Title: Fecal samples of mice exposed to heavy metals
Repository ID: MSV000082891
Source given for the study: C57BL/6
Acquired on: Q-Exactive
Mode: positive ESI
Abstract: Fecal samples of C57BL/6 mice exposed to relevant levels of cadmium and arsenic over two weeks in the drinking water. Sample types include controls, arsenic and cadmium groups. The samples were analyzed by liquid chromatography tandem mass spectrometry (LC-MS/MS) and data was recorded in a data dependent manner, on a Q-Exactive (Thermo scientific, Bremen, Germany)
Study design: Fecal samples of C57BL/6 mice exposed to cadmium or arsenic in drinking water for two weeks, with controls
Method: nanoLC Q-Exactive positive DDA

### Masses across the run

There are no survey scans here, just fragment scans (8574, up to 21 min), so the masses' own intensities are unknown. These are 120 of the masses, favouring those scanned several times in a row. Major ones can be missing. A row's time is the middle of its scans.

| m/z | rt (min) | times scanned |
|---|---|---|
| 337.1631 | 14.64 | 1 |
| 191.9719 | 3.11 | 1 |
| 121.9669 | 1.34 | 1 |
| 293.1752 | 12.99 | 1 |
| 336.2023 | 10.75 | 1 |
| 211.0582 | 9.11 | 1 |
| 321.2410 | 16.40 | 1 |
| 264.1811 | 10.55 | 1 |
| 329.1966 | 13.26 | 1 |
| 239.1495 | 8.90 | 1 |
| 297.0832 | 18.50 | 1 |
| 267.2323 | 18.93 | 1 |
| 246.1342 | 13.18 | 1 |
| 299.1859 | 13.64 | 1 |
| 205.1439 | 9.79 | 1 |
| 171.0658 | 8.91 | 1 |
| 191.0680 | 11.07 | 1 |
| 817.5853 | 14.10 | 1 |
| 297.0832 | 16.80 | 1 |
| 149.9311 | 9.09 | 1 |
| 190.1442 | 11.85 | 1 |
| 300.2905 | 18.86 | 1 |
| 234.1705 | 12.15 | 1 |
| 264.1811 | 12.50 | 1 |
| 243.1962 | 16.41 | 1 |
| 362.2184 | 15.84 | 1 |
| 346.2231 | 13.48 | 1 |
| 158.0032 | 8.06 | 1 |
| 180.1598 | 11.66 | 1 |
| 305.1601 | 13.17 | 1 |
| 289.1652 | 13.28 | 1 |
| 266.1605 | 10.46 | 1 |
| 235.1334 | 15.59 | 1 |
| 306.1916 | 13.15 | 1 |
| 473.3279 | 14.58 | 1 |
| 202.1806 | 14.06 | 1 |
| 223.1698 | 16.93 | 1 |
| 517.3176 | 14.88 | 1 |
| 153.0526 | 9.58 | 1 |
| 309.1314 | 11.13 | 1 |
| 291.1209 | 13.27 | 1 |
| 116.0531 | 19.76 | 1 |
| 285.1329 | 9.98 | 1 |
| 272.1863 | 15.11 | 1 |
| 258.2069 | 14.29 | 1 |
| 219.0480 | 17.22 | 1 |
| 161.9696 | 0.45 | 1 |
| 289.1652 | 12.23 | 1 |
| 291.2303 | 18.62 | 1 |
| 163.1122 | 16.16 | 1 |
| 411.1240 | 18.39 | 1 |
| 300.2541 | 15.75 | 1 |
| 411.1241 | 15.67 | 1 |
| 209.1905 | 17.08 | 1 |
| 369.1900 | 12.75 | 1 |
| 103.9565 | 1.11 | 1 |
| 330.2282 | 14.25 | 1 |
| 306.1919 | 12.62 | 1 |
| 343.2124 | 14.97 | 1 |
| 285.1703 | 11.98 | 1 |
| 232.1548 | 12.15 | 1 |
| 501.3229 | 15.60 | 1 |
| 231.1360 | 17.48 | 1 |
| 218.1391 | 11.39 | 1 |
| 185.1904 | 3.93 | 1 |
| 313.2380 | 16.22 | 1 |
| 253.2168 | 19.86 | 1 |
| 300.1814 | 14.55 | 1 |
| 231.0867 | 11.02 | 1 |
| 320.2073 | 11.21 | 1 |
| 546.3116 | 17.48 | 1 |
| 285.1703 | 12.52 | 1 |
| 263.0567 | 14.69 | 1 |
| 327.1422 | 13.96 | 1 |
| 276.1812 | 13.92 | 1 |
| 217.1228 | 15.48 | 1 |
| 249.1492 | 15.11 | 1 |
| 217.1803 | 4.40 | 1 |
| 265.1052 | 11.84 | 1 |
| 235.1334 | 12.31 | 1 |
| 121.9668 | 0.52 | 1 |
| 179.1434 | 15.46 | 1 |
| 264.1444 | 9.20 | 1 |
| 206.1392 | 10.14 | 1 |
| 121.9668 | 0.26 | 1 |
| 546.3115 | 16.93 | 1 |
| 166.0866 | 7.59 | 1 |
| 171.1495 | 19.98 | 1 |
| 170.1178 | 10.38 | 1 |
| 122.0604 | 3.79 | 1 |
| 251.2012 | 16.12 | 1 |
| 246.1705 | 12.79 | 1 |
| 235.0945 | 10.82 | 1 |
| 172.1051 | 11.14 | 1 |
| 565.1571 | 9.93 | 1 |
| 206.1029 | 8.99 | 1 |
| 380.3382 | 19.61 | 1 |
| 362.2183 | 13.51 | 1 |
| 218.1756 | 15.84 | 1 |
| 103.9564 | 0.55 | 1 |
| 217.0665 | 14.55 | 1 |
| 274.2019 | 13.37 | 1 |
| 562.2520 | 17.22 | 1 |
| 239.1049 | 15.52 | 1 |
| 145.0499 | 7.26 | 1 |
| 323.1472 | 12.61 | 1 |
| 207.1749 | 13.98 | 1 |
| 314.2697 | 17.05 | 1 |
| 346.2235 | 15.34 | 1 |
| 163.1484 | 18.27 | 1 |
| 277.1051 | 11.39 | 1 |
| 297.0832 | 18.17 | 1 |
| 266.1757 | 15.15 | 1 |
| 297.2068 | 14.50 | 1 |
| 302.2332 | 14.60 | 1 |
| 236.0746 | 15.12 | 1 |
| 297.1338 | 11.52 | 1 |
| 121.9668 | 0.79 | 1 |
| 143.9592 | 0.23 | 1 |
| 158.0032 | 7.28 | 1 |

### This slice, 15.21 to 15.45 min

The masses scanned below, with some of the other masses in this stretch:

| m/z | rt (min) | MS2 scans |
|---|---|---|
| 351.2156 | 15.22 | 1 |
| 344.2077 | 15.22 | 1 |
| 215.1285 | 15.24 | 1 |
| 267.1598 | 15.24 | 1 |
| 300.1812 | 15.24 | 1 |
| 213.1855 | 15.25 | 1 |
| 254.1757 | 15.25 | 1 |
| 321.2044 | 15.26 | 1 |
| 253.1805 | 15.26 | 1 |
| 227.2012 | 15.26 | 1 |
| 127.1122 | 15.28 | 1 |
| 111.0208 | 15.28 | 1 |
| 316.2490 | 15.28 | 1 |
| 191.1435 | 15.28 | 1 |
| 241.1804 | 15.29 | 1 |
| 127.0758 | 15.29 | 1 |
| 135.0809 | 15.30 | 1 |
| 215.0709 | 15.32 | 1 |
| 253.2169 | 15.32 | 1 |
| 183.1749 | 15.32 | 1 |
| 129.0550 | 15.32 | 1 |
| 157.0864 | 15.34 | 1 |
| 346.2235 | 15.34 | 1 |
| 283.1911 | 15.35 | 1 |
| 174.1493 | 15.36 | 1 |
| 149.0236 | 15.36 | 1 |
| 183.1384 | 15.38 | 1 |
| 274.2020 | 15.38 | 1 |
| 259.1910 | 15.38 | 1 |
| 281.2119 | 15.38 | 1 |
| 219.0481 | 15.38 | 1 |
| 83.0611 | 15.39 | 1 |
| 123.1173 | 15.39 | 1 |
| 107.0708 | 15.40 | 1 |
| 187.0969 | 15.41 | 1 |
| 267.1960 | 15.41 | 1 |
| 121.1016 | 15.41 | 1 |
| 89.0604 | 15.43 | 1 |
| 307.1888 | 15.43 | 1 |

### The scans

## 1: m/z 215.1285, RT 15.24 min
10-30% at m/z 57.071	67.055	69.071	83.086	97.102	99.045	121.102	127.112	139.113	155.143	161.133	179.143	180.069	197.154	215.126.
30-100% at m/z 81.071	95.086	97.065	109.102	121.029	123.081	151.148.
Ion C11H19O4+, likely [M+H]+ of C11H18O4; structure open.
Peaks: 139.113: C9H15O+ loss of C2H4O3; 127.112: C8H15O+ loss of C3H4O3; 123.081: C8H11O+ loss of C3H8O3; 121.102: C9H13+ loss of C2H6O4; 109.102: C8H13+ loss of C3H6O4; 99.045: C5H7O2+ loss of C6H12O2; 97.102: C7H13+ loss of C4H6O4; 97.065: C6H9O+ loss of C5H10O3; 95.086: C7H11+ loss of C4H8O4; 83.086: C6H11+ loss of C5H8O4; 81.071: C6H9+ loss of C5H10O4; 69.071: C5H9+ loss of C6H10O4; 67.055: C5H7+ loss of C6H12O4; 57.071: C4H9+ loss of C7H10O4

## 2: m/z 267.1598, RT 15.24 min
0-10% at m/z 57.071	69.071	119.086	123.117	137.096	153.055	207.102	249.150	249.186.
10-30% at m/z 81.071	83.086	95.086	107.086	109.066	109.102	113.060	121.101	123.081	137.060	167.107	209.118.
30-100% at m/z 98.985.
Ion formula C15H23O4+; adduct and structure open.
Peaks: 249.150: C15H21O3+ loss of H2O; 209.118: C12H17O3+ loss of C3H6O; 167.107: C10H15O2+ loss of C5H8O2; 153.055: C8H9O3+ loss of C7H14O; 137.096: C9H13O+ loss of C6H10O3; 137.060: C8H9O2+ loss of C7H14O2; 123.117: C9H15+ loss of C6H8O4; 123.081: C8H11O+ loss of C7H12O3; 121.101: C9H13+ loss of C6H10O4; 119.086: C9H11+ loss of C6H12O4; 113.060: C6H9O2+ loss of C9H14O2; 109.102: C8H13+ loss of C7H10O4; 109.066: C7H9O+ loss of C8H14O3; 107.086: C8H11+ loss of C7H12O4; 95.086: C7H11+ loss of C8H12O4; 83.086: C6H11+ loss of C9H12O4; 81.071: C6H9+ loss of C9H14O4; 69.071: C5H9+ loss of C10H14O4; 57.071: C4H9+

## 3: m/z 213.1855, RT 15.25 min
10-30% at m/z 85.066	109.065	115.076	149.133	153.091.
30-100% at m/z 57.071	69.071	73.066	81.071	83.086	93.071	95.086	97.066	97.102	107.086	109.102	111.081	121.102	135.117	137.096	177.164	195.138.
Ion C13H25O2+, likely [M+H]+ of C13H24O2; structure open.
Peaks: 177.164: C13H21+ loss of 2 H2O; 149.133: C11H17+; 135.117: C10H15+; 115.076: C6H11O2+ loss of C7H14; 111.081: C7H11O+ loss of C6H14O; 109.102: C8H13+ loss of C5H12O2; 109.065: C7H9O+; 107.086: C8H11+; 97.102: C7H13+ loss of C6H12O2; 97.066: C6H9O+ loss of C7H16O; 95.086: C7H11+ loss of C6H14O2; 93.071: C7H9+; 85.066: C5H9O+ loss of C8H16O; 83.086: C6H11+ loss of C7H14O2; 81.071: C6H9+ loss of C7H16O2; 73.066: C4H9O+ loss of C9H16O; 69.071: C5H9+ loss of C8H16O2; 57.071: C4H9+ loss of C9H16O2

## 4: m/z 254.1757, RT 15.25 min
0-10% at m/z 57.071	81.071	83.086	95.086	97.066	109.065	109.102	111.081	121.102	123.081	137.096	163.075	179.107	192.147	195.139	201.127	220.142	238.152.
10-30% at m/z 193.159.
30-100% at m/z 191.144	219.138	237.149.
Ion formula C14H24NO3+; adduct and structure open.
Peaks: 237.149: C14H21O3+ loss of NH3; 219.138: C14H19O2+ loss of H2O + NH3; 195.139: C12H19O2+ loss of C2H5NO; 193.159: C13H21O+ loss of CH3NO2; 191.144: C13H19O+ loss of CH5NO2; 137.096: C9H13O+ loss of C5H11NO2; 109.065: C7H9O+ loss of C7H15NO2; 57.071: C4H9+ loss of C10H15NO3

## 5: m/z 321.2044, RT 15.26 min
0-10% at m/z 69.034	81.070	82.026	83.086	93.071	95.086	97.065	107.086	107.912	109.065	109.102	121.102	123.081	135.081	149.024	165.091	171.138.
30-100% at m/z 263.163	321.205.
Ion C17H30NaO4+, likely [M+Na]+ of C17H30O4; structure open.
Peaks: 321.205: precursor; 263.163: C14H24NaO3+ loss of C3H6O; 171.138: C10H19O2+ loss of C7H11NaO2; 123.081: C8H11O+ loss of C9H19NaO3; 121.102: C9H13+; 109.102: C8H13+; 107.086: C8H11+; 97.065: C6H9O+; 95.086: C7H11+; 93.071: C7H9+

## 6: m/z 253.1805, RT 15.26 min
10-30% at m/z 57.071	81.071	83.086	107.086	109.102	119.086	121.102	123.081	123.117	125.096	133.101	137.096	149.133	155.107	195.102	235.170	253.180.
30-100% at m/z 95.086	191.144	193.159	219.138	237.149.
Ion formula C15H25O3+; adduct and structure open.
Peaks: 253.180: precursor; 237.149: C14H21O3+ loss of CH4; 235.170: C15H23O2+ loss of H2O; 219.138: C14H19O2+; 195.102: C11H15O3+ loss of C4H10; 193.159: C13H21O+ loss of C2H4O2; 191.144: C13H19O+ loss of C2H6O2; 155.107: C9H15O2+ loss of C6H10O; 149.133: C11H17+ loss of C4H8O3; 137.096: C9H13O+ loss of C6H12O2; 133.101: C10H13+ loss of C5H12O3; 125.096: C8H13O+ loss of C7H12O2; 123.117: C9H15+ loss of C6H10O3; 123.081: C8H11O+ loss of C7H14O2; 121.102: C9H13+ loss of C6H12O3; 119.086: C9H11+ loss of C6H14O3; 109.102: C8H13+ loss of C7H12O3; 107.086: C8H11+ loss of C7H14O3; 95.086: C7H11+ loss of C8H14O3; 83.086: C6H11+ loss of C9H14O3; 81.071: C6H9+ loss of C9H16O3; 57.071: C4H9+ loss of C11H16O3

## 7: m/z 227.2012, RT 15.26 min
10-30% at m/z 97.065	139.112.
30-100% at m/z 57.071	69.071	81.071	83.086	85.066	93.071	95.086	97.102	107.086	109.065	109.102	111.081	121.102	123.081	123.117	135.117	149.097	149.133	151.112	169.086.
Ion C14H27O2+, likely [M+H]+ of C14H26O2; structure open. Likely class: Fatty Acyls.
Peaks: 149.133: C11H17+; 123.117: C9H15+ loss of C5H12O2; 123.081: C8H11O+; 121.102: C9H13+; 111.081: C7H11O+ loss of C7H16O; 109.102: C8H13+ loss of C6H14O2; 109.065: C7H9O+; 107.086: C8H11+; 97.102: C7H13+ loss of C7H14O2; 97.065: C6H9O+ loss of C8H18O; 95.086: C7H11+ loss of C7H16O2; 93.071: C7H9+; 85.066: C5H9O+ loss of C9H18O; 83.086: C6H11+ loss of C8H16O2; 81.071: C6H9+ loss of C8H18O2; 69.071: C5H9+ loss of C9H18O2; 57.071: C4H9+ loss of C10H18O2

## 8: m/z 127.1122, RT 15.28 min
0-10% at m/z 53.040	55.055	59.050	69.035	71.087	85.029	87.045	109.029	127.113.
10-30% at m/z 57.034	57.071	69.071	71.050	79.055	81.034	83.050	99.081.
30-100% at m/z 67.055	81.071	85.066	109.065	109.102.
Ion C8H15O+, likely [M+H]+ of C8H14O; structure open.
Peaks: 127.113: precursor; 109.102: C8H13+ loss of H2O; 99.081: C6H11O+ loss of C2H4; 85.066: C5H9O+ loss of C3H6; 83.050: C5H7O+ loss of C3H8; 81.071: C6H9+ loss of C2H6O; 79.055: C6H7+; 71.050: C4H7O+ loss of C4H8; 69.071: C5H9+ loss of C3H6O; 67.055: C5H7+ loss of C3H8O; 57.071: C4H9+ loss of C4H6O; 57.034: C3H5O+ loss of C5H10; 55.055: C4H7+ loss of C4H8O

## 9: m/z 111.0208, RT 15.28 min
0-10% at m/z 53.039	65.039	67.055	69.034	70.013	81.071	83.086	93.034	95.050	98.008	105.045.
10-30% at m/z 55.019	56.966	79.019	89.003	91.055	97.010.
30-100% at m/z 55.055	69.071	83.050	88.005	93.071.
By mass alone: 55.019 C3H3O+. No confident formula. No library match.

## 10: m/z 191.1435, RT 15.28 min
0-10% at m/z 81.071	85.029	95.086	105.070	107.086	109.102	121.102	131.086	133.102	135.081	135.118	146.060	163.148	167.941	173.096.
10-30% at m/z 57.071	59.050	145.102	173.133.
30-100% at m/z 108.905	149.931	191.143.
Ion C13H19O+, likely [M+H]+ of C13H18O; structure open. Much of the strong signal is not assigned to this ion.

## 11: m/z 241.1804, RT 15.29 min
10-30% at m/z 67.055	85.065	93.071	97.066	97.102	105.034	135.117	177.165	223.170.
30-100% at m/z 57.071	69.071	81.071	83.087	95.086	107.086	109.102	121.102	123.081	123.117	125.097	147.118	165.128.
Level 3: related to the [M+H-H2O]+ ion of 8-hydroxy-8-(3-octyloxiran-2-yl)octanoic acid, CCCCCCCCC1OC1C(O)CCCCCCC(=O)O, with -C4H8 (-56.0626 Da). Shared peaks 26, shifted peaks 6. That gives C14H25O3+. Treat the relationship as a lead only.
Peaks: 223.170: C14H23O2+ loss of H2O; 177.165: C13H21+ loss of CH2O2 + H2O; 147.118: C11H15+; 135.117: C10H15+ loss of C4H10O3; 125.097: C8H13O+ loss of C6H12O2; 123.117: C9H15+ loss of C5H10O3; 123.081: C8H11O+ loss of C6H14O2; 121.102: C9H13+ loss of C5H12O3; 109.102: C8H13+ loss of C6H12O3; 107.086: C8H11+ loss of C6H14O3; 97.102: C7H13+ loss of C7H12O3; 97.066: C6H9O+ loss of C8H16O2; 95.086: C7H11+ loss of C7H14O3; 93.071: C7H9+ loss of C7H16O3; 85.065: C5H9O+ loss of C9H16O2; 83.087: C6H11+ loss of C8H14O3; 81.071: C6H9+ loss of C8H16O3; 69.071: C5H9+ loss of C9H16O3; 67.055: C5H7+ loss of C9H18O3; 57.071: C4H9+ loss of C10H16O3

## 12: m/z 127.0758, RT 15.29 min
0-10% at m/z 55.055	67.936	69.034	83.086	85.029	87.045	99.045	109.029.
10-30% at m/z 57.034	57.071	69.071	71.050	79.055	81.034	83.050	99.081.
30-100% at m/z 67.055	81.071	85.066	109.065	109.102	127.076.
Ion C7H11O2+, likely [M+H]+ of C7H10O2; structure open.
Peaks: 127.076: precursor; 109.065: C7H9O+ loss of H2O; 99.081: C6H11O+ loss of CO; 87.045: C4H7O2+ loss of C3H4; 85.066: C5H9O+ loss of C2H2O; 85.029: C4H5O2+ loss of C3H6; 83.050: C5H7O+ loss of C2H4O; 81.071: C6H9+ loss of CH2O2; 81.034: C5H5O+ loss of C2H6O; 79.055: C6H7+ loss of CH4O2; 71.050: C4H7O+ loss of C3H4O; 69.071: C5H9+ loss of C2H2O2; 69.034: C4H5O+ loss of C3H6O; 67.055: C5H7+ loss of C2H4O2; 57.071: C4H9+ loss of C3H2O2; 57.034: C3H5O+ loss of C4H6O; 55.055: C4H7+ loss of C3H4O2

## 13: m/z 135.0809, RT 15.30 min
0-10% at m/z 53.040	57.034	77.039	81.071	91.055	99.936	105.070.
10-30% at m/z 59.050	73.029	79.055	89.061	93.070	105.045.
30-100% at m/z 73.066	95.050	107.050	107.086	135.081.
Ion formula C9H11O+; adduct and structure open.
Possible structures for C9H10O [M+H]+ (probability): 0.05 Cinnamic alcohol, OCC=Cc1ccccc1; 0.05 Allyl phenyl ether, C=CCOc1ccccc1; 0.90 not listed
Peaks: 135.081: precursor; 107.086: C8H11+ loss of CO; 107.050: C7H7O+ loss of C2H4; 105.070: C8H9+ loss of CH2O; 95.050: C6H7O+ loss of C3H4; 93.070: C7H9+ loss of C2H2O; 91.055: C7H7+ loss of C2H4O; 79.055: C6H7+ loss of C3H4O; 59.050: C3H7O+ loss of C6H4; 53.040: C4H5+ loss of C5H6O

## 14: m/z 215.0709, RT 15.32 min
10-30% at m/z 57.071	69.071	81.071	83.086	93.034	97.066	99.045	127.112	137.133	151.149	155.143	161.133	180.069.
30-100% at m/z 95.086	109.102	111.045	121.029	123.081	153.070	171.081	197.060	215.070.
Ion formula C13H11O3+; adduct and structure open.

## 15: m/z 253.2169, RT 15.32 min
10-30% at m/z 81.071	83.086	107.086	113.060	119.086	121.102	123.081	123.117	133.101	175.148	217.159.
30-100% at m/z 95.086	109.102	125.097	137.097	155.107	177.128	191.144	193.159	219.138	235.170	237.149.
Ion formula probably C16H29O2+.
Peaks: 193.159: C13H21O+ loss of C3H8O; 191.144: C13H19O+; 175.148: C13H19+; 155.107: C9H15O2+ loss of C7H14; 137.097: C9H13O+ loss of C7H16O; 133.101: C10H13+; 125.097: C8H13O+ loss of C8H16O; 123.117: C9H15+ loss of C7H14O2; 123.081: C8H11O+ loss of C8H18O; 121.102: C9H13+ loss of C7H16O2; 119.086: C9H11+; 113.060: C6H9O2+ loss of C10H20; 109.102: C8H13+ loss of C8H16O2; 107.086: C8H11+ loss of C8H18O2; 95.086: C7H11+ loss of C9H18O2; 83.086: C6H11+ loss of C10H18O2; 81.071: C6H9+ loss of C10H20O2

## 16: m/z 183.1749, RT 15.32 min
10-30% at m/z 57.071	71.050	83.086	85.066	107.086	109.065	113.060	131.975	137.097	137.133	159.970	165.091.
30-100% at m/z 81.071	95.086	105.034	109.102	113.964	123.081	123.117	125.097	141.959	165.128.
Ion C12H23O+, likely [M+H]+ of C12H22O; structure open.

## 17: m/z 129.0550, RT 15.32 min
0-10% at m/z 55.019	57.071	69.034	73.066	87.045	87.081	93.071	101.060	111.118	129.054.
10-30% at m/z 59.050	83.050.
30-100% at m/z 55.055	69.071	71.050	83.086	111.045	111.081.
Ion formula C6H9O3+; adduct and structure open.
Peaks: 129.054: precursor; 111.045: C6H7O2+ loss of H2O; 101.060: C5H9O2+ loss of CO; 83.050: C5H7O+ loss of CH2O2; 73.066: C4H9O+ loss of C2O2; 71.050: C4H7O+ loss of C2H2O2; 59.050: C3H7O+ loss of C3H2O2; 55.055: C4H7+ loss of C2H2O3; 55.019: C3H3O+ loss of C3H6O2

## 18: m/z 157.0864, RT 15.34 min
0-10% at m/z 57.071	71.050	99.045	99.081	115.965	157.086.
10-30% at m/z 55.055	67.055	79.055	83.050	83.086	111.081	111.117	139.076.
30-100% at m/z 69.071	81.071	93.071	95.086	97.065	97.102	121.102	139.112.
Ion C8H13O3+, likely [M+H]+ of C8H12O3; structure open.
Peaks: 157.086: precursor; 139.076: C8H11O2+ loss of H2O; 111.081: C7H11O+ loss of CH2O2; 99.081: C6H11O+ loss of C2H2O2; 99.045: C5H7O2+ loss of C3H6O; 97.065: C6H9O+ loss of C2H4O2; 95.086: C7H11+ loss of CH2O3; 93.071: C7H9+ loss of CH2O2 + H2O; 83.086: C6H11+ loss of C2H2O3; 83.050: C5H7O+ loss of C3H6O2; 81.071: C6H9+ loss of C2H4O3; 79.055: C6H7+ loss of C2H6O3; 71.050: C4H7O+ loss of C4H6O2; 69.071: C5H9+ loss of C3H4O3; 67.055: C5H7+ loss of C3H6O3; 57.071: C4H9+ loss of C4H4O3; 55.055: C4H7+ loss of C4H6O3

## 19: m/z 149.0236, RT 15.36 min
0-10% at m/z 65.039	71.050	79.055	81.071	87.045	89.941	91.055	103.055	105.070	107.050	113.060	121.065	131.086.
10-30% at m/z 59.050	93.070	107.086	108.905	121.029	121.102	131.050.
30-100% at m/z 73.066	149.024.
Ion formula C8H5O3+; adduct and structure open. This scan alone may not settle the call.

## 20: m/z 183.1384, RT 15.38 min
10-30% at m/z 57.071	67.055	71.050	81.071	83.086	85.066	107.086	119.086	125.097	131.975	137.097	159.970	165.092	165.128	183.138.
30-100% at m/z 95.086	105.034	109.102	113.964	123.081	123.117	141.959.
Ion C11H19O2+, likely [M+H]+ of C11H18O2; structure open.
Peaks: 183.138: precursor; 165.128: C11H17O+ loss of H2O; 137.097: C9H13O+ loss of C2H6O; 125.097: C8H13O+ loss of C3H6O; 123.117: C9H15+ loss of C2H4O2; 123.081: C8H11O+ loss of C3H8O; 119.086: C9H11+; 109.102: C8H13+ loss of C3H6O2; 107.086: C8H11+ loss of C3H8O2; 95.086: C7H11+ loss of C4H8O2; 85.066: C5H9O+ loss of C6H10O; 83.086: C6H11+ loss of C5H8O2; 81.071: C6H9+ loss of C5H10O2; 71.050: C4H7O+ loss of C7H12O; 67.055: C5H7+ loss of C6H12O2; 57.071: C4H9+ loss of C7H10O2

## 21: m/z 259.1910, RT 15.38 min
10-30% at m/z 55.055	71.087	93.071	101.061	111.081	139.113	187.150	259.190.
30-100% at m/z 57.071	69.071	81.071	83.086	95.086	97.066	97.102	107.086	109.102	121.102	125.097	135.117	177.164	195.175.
Likely Tetradecanedioic acid, O=C(O)CCCCCCCCCCCCC(=O)O or a close isomer (C14H26O4, [M+H]+). Likely class: Fatty Acyls.
Peaks: 259.190: precursor; 195.175: C13H23O+ loss of CH2O2 + H2O; 187.150: C14H19+; 177.164: C13H21+; 139.113: C9H15O+ loss of C5H12O3; 135.117: C10H15+; 125.097: C8H13O+ loss of C6H14O3; 121.102: C9H13+; 111.081: C7H11O+ loss of C7H16O3; 109.102: C8H13+ loss of C6H14O4; 107.086: C8H11+; 101.061: C5H9O2+ loss of C9H18O2; 97.102: C7H13+ loss of C7H14O4; 97.066: C6H9O+ loss of C8H18O3; 95.086: C7H11+ loss of C7H16O4; 93.071: C7H9+; 83.086: C6H11+ loss of C8H16O4; 81.071: C6H9+ loss of C8H18O4; 71.087: C5H11+ loss of C9H16O4; 69.071: C5H9+ loss of C9H18O4; 57.071: C4H9+; 55.055: C4H7+

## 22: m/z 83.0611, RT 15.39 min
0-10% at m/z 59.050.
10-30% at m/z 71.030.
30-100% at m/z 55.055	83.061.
Ion formula C4H7N2+; adduct and structure open. This scan alone may not settle the call.

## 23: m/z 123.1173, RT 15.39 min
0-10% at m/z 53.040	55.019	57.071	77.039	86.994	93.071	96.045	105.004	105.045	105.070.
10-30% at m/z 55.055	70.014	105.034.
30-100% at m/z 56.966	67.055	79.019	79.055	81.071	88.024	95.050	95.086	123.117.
Ion formula C9H15+; adduct and structure open. This scan alone may not settle the call.
Peaks: 123.117: precursor; 95.086: C7H11+ loss of C2H4; 93.071: C7H9+ loss of C2H6; 81.071: C6H9+ loss of C3H6; 79.055: C6H7+ loss of C3H8; 67.055: C5H7+ loss of C4H8; 55.055: C4H7+ loss of C5H8

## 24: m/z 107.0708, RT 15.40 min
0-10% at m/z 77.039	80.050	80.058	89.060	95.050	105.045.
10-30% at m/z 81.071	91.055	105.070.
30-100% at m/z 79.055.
Ion formula C4H11O3+; adduct and structure open. Much of the strong signal is not assigned to this ion.

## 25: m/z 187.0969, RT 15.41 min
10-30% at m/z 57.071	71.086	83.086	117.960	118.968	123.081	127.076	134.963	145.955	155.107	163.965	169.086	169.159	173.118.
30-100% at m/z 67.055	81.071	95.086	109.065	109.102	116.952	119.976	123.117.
Ion C9H15O4+, likely [M+H]+ of C9H14O4; structure open.
Peaks: 169.086: C9H13O3+ loss of H2O; 127.076: C7H11O2+ loss of C2H4O2; 123.081: C8H11O+ loss of CH2O2 + H2O; 109.102: C8H13+ loss of CH2O4; 109.065: C7H9O+ loss of C2H6O3; 95.086: C7H11+ loss of C2H4O4; 83.086: C6H11+ loss of C3H4O4; 81.071: C6H9+ loss of C3H6O4; 71.086: C5H11+ loss of C4H4O4; 67.055: C5H7+ loss of C4H8O4; 57.071: C4H9+ loss of C5H6O4

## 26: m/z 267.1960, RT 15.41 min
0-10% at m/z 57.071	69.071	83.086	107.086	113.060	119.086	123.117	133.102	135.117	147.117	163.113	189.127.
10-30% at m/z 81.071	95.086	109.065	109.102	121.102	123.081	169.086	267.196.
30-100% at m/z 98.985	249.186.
Ion C16H27O3+, likely [M+H]+ of C16H26O3; structure open.
Peaks: 267.196: precursor; 249.186: C16H25O2+ loss of H2O; 169.086: C9H13O3+ loss of C7H14; 163.113: C11H15O+ loss of C5H12O2; 147.117: C11H15+ loss of C5H12O3; 135.117: C10H15+ loss of C6H12O3; 133.102: C10H13+ loss of C6H14O3; 123.117: C9H15+ loss of C7H12O3; 123.081: C8H11O+ loss of C8H16O2; 121.102: C9H13+ loss of C7H14O3; 119.086: C9H11+ loss of C7H16O3; 113.060: C6H9O2+ loss of C10H18O; 109.102: C8H13+ loss of C8H14O3; 109.065: C7H9O+ loss of C9H18O2; 107.086: C8H11+ loss of C8H16O3; 95.086: C7H11+ loss of C9H16O3; 83.086: C6H11+ loss of C10H16O3; 81.071: C6H9+ loss of C10H18O3; 69.071: C5H9+ loss of C11H18O3; 57.071: C4H9+

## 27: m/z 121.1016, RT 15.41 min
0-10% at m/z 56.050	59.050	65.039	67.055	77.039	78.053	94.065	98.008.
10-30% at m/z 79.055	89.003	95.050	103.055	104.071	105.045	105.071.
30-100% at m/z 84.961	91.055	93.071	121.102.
Ion formula C9H13+; adduct and structure open.
Possible structures for C9H14O [M+H-H2O]+ (probability): 0.06 2-methylocta-3,5,7-trien-2-ol, C=CC=CC=CC(C)(C)O; 0.06 nona-3,5,7-trien-2-ol, CC=CC=CC=CC(C)O; 0.04 2,6-dimethylhept-5-en-3-yn-2-ol, CC(C)=CC#CC(C)(C)O; 0.84 not listed
Peaks: 121.102: precursor; 105.071: C8H9+ loss of CH4; 93.071: C7H9+ loss of C2H4; 91.055: C7H7+ loss of C2H6; 79.055: C6H7+ loss of C3H6

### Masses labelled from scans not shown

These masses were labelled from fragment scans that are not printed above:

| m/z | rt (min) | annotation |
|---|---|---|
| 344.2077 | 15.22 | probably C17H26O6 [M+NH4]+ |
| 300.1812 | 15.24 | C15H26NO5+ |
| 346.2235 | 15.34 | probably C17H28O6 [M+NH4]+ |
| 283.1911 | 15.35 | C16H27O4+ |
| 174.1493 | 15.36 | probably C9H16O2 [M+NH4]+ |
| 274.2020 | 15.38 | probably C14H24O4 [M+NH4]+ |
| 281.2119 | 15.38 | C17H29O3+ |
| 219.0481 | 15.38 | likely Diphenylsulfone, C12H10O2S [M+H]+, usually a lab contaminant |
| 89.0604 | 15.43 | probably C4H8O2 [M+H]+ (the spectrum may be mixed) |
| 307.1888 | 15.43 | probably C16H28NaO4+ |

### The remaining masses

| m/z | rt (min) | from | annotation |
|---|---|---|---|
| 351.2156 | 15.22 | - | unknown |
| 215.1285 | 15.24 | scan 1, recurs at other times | probably C11H18O4 [M+H]+ (perhaps background, or a peak's tail) |
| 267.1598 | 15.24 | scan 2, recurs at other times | C15H23O4+ (perhaps background, or a peak's tail) |
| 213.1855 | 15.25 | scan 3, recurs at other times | probably C13H24O2 [M+H]+ (perhaps background, or a peak's tail) |
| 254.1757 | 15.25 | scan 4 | C14H24NO3+ |
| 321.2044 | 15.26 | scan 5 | probably C17H30O4 [M+Na]+ |
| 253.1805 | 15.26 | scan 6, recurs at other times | C15H25O3+ (perhaps background, or a peak's tail) |
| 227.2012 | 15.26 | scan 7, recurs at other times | probably C14H26O2 [M+H]+ (perhaps background, or a peak's tail) |
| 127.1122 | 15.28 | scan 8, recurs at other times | probably C8H14O [M+H]+ (perhaps background, or a peak's tail) |
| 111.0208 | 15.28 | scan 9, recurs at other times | unknown (perhaps background, or a peak's tail) |
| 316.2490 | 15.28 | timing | probably [M+NH4]+ of the molecule that gives 321.2044 (C17H30O4) |
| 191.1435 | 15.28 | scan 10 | probably C13H18O [M+H]+ (the spectrum may be mixed) |
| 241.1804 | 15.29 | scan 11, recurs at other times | C14H25O3+ (perhaps background, or a peak's tail) |
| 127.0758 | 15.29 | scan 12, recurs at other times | probably C7H10O2 [M+H]+ (perhaps background, or a peak's tail) |
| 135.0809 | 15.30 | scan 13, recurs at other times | C9H11O+ (perhaps background, or a peak's tail) |
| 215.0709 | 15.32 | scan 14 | probably C13H11O3+ |
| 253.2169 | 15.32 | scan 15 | tentatively C16H29O2+ |
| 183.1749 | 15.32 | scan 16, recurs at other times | probably C12H22O [M+H]+ (perhaps background, or a peak's tail) |
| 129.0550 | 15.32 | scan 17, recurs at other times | C6H9O3+ (perhaps background, or a peak's tail) |
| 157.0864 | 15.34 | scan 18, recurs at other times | probably C8H12O3 [M+H]+ (perhaps background, or a peak's tail) |
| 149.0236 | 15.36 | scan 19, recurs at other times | probably C8H5O3+ (perhaps background, or a peak's tail) |
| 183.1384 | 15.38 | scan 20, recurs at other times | probably C11H18O2 [M+H]+ (perhaps background, or a peak's tail) |
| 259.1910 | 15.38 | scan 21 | likely Tetradecanedioic acid or an isomer, C14H26O4 [M+H]+ |
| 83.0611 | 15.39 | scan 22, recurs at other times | probably C4H7N2+ (perhaps background, or a peak's tail) |
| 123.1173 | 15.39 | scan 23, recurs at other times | probably C9H15+ (perhaps background, or a peak's tail) |
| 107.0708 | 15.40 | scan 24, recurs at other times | probably C4H11O3+ (the spectrum may be mixed) (perhaps background, or a peak's tail) |
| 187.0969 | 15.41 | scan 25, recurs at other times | probably C9H14O4 [M+H]+ (perhaps background, or a peak's tail) |
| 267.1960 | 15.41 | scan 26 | probably C16H26O3 [M+H]+ |
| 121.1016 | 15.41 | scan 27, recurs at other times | C9H13+ (perhaps background, or a peak's tail) |

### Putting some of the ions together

- At 15.26 min, 2 masses probably come from one molecule, C17H30O4: 321.2044 [M+Na]+ and 316.2490 [M+NH4]+.